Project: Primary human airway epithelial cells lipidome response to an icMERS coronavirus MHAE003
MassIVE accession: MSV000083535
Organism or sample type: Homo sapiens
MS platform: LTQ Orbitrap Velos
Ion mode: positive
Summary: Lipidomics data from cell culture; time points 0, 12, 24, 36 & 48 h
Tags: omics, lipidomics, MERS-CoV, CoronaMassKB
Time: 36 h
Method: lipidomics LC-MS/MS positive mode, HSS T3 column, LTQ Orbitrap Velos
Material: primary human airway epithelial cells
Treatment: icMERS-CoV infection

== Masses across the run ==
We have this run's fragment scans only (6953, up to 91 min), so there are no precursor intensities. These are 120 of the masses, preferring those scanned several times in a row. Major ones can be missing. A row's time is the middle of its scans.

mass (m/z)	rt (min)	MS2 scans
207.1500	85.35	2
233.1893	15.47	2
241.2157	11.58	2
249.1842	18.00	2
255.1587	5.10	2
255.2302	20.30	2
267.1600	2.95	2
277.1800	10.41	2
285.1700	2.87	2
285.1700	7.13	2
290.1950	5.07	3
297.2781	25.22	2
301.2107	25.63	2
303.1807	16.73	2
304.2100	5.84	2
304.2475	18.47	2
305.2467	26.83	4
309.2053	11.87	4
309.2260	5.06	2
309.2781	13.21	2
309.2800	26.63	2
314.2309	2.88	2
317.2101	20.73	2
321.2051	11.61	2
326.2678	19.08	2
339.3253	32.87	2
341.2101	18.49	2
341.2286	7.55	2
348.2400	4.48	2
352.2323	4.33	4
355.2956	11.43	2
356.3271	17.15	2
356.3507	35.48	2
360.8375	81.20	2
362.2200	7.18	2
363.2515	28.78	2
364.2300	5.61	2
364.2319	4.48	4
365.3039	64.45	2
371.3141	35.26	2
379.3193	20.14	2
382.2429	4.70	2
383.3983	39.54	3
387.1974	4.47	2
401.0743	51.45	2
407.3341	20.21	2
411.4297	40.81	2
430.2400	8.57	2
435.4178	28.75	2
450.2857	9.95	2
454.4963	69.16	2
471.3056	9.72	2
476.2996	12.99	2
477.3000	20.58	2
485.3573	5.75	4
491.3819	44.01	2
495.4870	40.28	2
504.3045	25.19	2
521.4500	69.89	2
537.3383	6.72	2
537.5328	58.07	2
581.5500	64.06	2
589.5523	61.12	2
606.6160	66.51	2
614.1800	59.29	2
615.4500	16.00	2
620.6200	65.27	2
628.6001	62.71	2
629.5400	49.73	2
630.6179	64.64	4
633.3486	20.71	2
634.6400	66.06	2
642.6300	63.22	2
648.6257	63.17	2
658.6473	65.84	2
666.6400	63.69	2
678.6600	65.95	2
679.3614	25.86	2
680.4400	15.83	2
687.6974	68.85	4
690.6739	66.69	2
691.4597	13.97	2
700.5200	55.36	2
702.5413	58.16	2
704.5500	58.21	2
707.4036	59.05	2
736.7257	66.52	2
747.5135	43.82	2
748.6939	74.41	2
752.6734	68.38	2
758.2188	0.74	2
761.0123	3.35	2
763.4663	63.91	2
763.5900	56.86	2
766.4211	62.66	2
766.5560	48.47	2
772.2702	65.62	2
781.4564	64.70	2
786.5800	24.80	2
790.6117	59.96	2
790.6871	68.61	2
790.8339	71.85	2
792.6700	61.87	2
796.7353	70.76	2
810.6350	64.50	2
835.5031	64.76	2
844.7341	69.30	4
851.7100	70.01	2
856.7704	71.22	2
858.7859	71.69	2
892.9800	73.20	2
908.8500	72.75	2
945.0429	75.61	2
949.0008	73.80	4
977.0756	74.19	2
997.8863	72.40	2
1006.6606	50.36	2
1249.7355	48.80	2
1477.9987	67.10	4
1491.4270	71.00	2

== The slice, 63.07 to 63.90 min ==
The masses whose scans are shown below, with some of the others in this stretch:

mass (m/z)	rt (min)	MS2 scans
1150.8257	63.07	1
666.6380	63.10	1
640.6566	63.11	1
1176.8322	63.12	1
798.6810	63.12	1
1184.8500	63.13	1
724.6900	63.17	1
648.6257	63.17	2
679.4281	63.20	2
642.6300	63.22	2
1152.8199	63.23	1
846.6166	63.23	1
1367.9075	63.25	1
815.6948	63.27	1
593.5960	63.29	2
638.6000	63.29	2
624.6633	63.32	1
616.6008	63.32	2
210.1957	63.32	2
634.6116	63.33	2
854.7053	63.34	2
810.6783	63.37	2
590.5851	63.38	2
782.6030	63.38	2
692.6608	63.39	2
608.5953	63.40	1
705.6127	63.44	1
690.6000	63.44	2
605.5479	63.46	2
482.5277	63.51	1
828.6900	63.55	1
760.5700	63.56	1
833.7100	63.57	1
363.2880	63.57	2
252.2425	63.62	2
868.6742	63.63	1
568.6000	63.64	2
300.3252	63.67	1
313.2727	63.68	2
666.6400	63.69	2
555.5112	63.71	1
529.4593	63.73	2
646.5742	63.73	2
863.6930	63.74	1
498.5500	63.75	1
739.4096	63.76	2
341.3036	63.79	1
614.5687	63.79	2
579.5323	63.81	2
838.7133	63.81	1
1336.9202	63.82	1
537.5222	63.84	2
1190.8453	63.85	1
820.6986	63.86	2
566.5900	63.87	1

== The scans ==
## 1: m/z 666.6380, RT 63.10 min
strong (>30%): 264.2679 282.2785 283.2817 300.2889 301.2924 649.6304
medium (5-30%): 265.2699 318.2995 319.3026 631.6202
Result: Composition C42H84NO4+; not identified further.

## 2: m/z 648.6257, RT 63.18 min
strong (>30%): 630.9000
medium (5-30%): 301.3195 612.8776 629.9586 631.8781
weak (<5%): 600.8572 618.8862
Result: Composition C42H82NO3+; not identified further. A better scan would help confirm this.

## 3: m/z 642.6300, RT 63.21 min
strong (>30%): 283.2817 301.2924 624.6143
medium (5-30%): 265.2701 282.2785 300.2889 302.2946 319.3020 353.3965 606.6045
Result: Unassigned.

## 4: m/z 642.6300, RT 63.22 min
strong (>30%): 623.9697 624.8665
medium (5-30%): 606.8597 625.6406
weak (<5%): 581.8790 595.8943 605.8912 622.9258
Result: Reads as inorganic or metal-containing ion.

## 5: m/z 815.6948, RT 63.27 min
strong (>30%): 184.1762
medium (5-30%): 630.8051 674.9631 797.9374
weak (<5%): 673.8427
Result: Ion formula probably C47H96N2O6P+. A better scan would help confirm this. Some main peaks are unassigned, so the spectrum may be mixed.

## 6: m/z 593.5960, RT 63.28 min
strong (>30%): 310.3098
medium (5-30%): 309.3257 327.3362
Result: [M+H]+ of C38H76N2O2; probably CCCCCCCCCCCCCCCCCC(=O)NCCNC(=O)CCCCCCCCCCCCCCCCC or a near isomer. Class: Fatty Acyls.
Peaks: m/z 309.3257 C20H41N2+ | m/z 310.3098 C20H40NO+ | m/z 327.3362 C20H43N2O+

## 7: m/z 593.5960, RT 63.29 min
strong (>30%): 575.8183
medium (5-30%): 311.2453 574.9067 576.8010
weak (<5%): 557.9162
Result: Reads as inorganic or metal-containing ion.

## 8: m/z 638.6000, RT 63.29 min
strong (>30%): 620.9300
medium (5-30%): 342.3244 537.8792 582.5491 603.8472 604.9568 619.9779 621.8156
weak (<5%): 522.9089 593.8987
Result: Reads as inorganic or metal-containing ion.

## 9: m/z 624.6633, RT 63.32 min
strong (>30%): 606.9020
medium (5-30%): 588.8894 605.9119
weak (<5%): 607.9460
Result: Ion formula probably C41H86NO2+. A better scan would help confirm this.

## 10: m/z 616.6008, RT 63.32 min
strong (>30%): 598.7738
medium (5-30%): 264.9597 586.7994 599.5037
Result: Composition C41H78NO2+; not identified further. A better scan would help confirm this. Some main peaks are unassigned, so the spectrum may be mixed.

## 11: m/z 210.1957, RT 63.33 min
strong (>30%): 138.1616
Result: Composition C12H24N3+; not identified further. A better scan would help confirm this. Some main peaks are unassigned, so the spectrum may be mixed.

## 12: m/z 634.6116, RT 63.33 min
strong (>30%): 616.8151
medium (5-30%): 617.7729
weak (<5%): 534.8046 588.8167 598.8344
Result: Reads as inorganic or metal-containing ion.

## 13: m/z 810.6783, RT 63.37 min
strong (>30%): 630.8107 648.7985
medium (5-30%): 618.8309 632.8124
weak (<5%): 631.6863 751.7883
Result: Ion formula probably C48H92NO8+. Some main peaks are unassigned, so the spectrum may be mixed.

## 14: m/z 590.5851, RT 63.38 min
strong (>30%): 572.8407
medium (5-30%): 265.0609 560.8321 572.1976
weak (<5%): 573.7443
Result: Composition C39H76NO2+; not identified further. A better scan would help confirm this. Some main peaks are unassigned, so the spectrum may be mixed.

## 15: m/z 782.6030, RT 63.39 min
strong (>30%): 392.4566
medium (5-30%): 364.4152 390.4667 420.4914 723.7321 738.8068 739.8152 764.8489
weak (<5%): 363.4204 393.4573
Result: Ion formula probably C45H85NO7P+. Some main peaks are unassigned, so the spectrum may be mixed.

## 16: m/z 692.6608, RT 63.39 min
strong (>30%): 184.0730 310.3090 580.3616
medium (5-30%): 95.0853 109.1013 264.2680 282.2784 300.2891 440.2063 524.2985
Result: Reads as inorganic or metal-containing ion. A better scan would help confirm this.

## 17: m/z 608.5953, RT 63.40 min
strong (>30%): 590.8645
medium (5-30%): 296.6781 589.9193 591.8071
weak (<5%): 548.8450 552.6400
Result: Composition C39H78NO3+; not identified further. A better scan would help confirm this.

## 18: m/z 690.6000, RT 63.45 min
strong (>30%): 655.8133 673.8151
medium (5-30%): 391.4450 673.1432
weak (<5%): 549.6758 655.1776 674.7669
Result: Composition C43H80NO5+; not identified further. A better scan would help confirm this. Some main peaks are unassigned, so the spectrum may be mixed.

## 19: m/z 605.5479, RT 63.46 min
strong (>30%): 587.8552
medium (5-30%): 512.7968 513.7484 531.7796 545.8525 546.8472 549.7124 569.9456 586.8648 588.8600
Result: Reads as inorganic or metal-containing ion.

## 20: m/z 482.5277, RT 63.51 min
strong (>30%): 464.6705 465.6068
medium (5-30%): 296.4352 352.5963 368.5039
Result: Composition C32H68NO+; not identified further. A better scan would help confirm this.

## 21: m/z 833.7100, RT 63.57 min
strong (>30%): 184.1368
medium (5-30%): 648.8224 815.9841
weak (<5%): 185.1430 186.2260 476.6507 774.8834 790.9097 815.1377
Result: Ion formula probably C47H98N2O7P+. A better scan would help confirm this.

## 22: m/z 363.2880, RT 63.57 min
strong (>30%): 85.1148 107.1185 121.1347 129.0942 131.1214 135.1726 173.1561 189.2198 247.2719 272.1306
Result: Composition C23H39O3+; not identified further. A better scan would help confirm this. Some main peaks are unassigned, so the spectrum may be mixed.

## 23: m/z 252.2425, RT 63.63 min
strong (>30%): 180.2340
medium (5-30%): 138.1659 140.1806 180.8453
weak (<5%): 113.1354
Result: Composition C15H30N3+; not identified further. A better scan would help confirm this. Some main peaks are unassigned, so the spectrum may be mixed.

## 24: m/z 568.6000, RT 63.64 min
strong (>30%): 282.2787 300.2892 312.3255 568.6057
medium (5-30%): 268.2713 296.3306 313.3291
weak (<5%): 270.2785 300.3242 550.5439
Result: Formula candidates: C37H78NO2+ 0.73. Top candidate: [M+H]+ of C37H77NO2. Under C37H78NO2+: peaks explained: 312.3255 C20H42NO+, 300.3242 C19H42NO+, 300.2892 C18H38NO2+, 296.3306 C20H42N+, 282.2787 C18H36NO+, 270.2785 C17H36NO+.

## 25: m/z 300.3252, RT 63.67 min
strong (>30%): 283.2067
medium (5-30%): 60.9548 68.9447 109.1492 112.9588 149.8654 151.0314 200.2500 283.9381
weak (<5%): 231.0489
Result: Ion formula probably C19H42NO+. A better scan would help confirm this. Some main peaks are unassigned, so the spectrum may be mixed.

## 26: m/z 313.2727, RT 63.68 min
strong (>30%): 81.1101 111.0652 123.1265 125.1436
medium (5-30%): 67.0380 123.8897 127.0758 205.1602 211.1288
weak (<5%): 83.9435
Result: Composition C19H37O3+; not identified further. A better scan would help confirm this. Some main peaks are unassigned, so the spectrum may be mixed.

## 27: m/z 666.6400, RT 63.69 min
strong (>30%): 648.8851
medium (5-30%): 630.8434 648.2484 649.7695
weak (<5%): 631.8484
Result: Reads as inorganic or metal-containing ion.

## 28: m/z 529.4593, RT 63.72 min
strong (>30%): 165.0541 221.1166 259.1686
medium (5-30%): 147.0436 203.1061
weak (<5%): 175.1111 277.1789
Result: [M+H]+ of C35H60O3; a weak lead is CCCCCCCCCCCCCCCCCCOC(=O)C=Cc1cc(C(C)(C)C)c(O)c(C(C)(C)C)c1 or something close to it. Class: Fatty Acyls.
Peaks: m/z 147.0436 C9H7O2+ | m/z 165.0541 C9H9O3+ | m/z 203.1061 C13H15O2+ | m/z 221.1166 C13H17O3+ | m/z 259.1686 C17H23O2+

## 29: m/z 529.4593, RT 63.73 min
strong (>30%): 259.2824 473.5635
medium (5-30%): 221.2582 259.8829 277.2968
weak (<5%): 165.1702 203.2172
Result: Composition C35H61O3+; not identified further. A better scan would help confirm this. Some main peaks are unassigned, so the spectrum may be mixed.

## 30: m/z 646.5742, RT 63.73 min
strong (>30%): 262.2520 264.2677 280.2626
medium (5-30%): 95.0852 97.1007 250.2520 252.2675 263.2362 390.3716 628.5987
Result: Reads as inorganic or metal-containing ion. A better scan would help confirm this.

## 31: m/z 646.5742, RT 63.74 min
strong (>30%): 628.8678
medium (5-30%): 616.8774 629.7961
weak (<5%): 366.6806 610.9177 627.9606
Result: Reads as inorganic or metal-containing ion.

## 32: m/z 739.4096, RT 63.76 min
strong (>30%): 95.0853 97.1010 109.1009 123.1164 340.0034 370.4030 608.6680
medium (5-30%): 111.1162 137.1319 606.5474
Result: Fragments with one fitting formula: 137.1319 C10H17+, 123.1164 C9H15+, 111.1162 C8H15+, 109.1009 C8H13+, 97.1010 C7H13+, 95.0853 C7H11+.

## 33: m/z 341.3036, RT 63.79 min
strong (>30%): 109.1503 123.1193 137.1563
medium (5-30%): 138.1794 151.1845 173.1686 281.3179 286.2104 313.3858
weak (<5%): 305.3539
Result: Composition C21H41O3+; not identified further. A better scan would help confirm this. Some main peaks are unassigned, so the spectrum may be mixed.

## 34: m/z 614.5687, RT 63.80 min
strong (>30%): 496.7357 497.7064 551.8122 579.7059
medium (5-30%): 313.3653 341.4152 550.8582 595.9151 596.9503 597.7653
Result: Reads as inorganic or metal-containing ion.

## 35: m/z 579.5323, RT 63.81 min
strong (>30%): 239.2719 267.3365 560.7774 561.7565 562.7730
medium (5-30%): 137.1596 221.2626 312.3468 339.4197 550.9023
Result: Composition C37H71O4+; not identified further. A better scan would help confirm this.

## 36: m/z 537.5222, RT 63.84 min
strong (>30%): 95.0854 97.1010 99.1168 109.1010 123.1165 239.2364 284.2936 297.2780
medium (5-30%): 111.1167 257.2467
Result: Formula candidates: C35H69O3+ 0.62. Top candidate: [M+H]+ of C35H68O3. Under C35H69O3+: peaks explained: 297.2780 C19H37O2+, 257.2467 C16H33O2+, 239.2364 C16H31O+, 123.1165 C9H15+, 111.1167 C8H15+, 109.1010 C8H13+, 99.1168 C7H15+, 97.1010 C7H13+, 95.0854 C7H11+.

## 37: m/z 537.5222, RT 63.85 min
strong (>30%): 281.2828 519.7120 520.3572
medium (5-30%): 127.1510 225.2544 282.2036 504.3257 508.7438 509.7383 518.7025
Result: Ion formula probably C35H69O3+.

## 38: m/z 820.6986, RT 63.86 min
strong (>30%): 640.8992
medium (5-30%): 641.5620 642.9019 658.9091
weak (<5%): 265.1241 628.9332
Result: Composition C50H94NO7+; not identified further. A better scan would help confirm this. Some main peaks are unassigned, so the spectrum may be mixed.

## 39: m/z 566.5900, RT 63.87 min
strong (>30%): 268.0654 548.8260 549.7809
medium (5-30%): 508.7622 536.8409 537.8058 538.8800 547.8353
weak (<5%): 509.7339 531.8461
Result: Reads as inorganic or metal-containing ion.

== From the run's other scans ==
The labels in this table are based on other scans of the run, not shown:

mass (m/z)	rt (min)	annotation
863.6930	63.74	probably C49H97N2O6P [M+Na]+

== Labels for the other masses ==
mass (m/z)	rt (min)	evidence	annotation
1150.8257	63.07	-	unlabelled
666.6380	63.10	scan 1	probably C42H84NO4+
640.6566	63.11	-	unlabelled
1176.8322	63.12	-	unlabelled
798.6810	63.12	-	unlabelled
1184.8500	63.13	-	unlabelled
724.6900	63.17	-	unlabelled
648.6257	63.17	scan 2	probably C42H82NO3+
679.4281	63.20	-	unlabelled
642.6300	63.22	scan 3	unlabelled
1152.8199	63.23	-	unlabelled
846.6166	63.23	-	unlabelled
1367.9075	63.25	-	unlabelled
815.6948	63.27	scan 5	tentatively C47H96N2O6P+ (the spectrum may be mixed)
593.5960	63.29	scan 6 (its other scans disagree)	likely CCCCCCCCCCCCCCCCCC(=O)NCCNC(=O)CCCCCCCCCCCCCCCCC or an isomer, C38H76N2O2 [M+H]+, usually a lab contaminant
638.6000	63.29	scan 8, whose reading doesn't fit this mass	unlabelled
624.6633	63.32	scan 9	tentatively C41H86NO2+
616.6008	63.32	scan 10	probably C41H78NO2+ (the spectrum may be mixed)
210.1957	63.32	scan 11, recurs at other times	probably C12H24N3+ (the spectrum may be mixed) (perhaps background, or a peak's tail)
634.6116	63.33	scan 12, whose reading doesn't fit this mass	unlabelled
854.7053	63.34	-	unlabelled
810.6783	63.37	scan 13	tentatively C48H92NO8+ (the spectrum may be mixed)
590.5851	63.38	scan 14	probably C39H76NO2+ (the spectrum may be mixed)
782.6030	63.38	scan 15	tentatively C45H85NO7P+ (the spectrum may be mixed)
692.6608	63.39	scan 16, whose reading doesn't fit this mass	unlabelled
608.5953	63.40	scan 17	probably C39H78NO3+
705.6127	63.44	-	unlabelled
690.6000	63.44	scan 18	probably C43H80NO5+ (the spectrum may be mixed)
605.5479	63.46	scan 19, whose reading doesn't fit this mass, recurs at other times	unlabelled (perhaps background, or a peak's tail)
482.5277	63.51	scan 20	probably C32H68NO+
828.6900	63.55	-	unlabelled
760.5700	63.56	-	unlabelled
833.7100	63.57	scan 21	tentatively C47H98N2O7P+
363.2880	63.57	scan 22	probably C23H39O3+ (the spectrum may be mixed)
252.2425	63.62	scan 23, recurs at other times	probably C15H30N3+ (the spectrum may be mixed) (perhaps background, or a peak's tail)
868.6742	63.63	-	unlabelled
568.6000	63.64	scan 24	unlabelled
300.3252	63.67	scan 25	tentatively C19H42NO+ (the spectrum may be mixed)
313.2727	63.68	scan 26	probably C19H37O3+ (the spectrum may be mixed)
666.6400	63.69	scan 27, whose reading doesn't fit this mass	unlabelled
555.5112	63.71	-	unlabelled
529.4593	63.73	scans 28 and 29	tentatively CCCCCCCCCCCCCCCCCCOC(=O)C=Cc1cc(C(C)(C)C)c(O)c(C(C)(C)C)c1 or an isomer, C35H60O3 [M+H]+, usually a lab contaminant
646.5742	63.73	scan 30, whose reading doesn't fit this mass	unlabelled
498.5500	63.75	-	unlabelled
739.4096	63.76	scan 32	unlabelled
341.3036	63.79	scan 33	probably C21H41O3+ (the spectrum may be mixed)
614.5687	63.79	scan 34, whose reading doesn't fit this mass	unlabelled
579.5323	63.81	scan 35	probably C37H71O4+
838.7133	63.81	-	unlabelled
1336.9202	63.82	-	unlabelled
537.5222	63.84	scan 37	tentatively C35H69O3+
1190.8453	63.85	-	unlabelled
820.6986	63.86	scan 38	probably C50H94NO7+ (the spectrum may be mixed)
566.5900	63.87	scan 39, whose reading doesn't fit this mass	unlabelled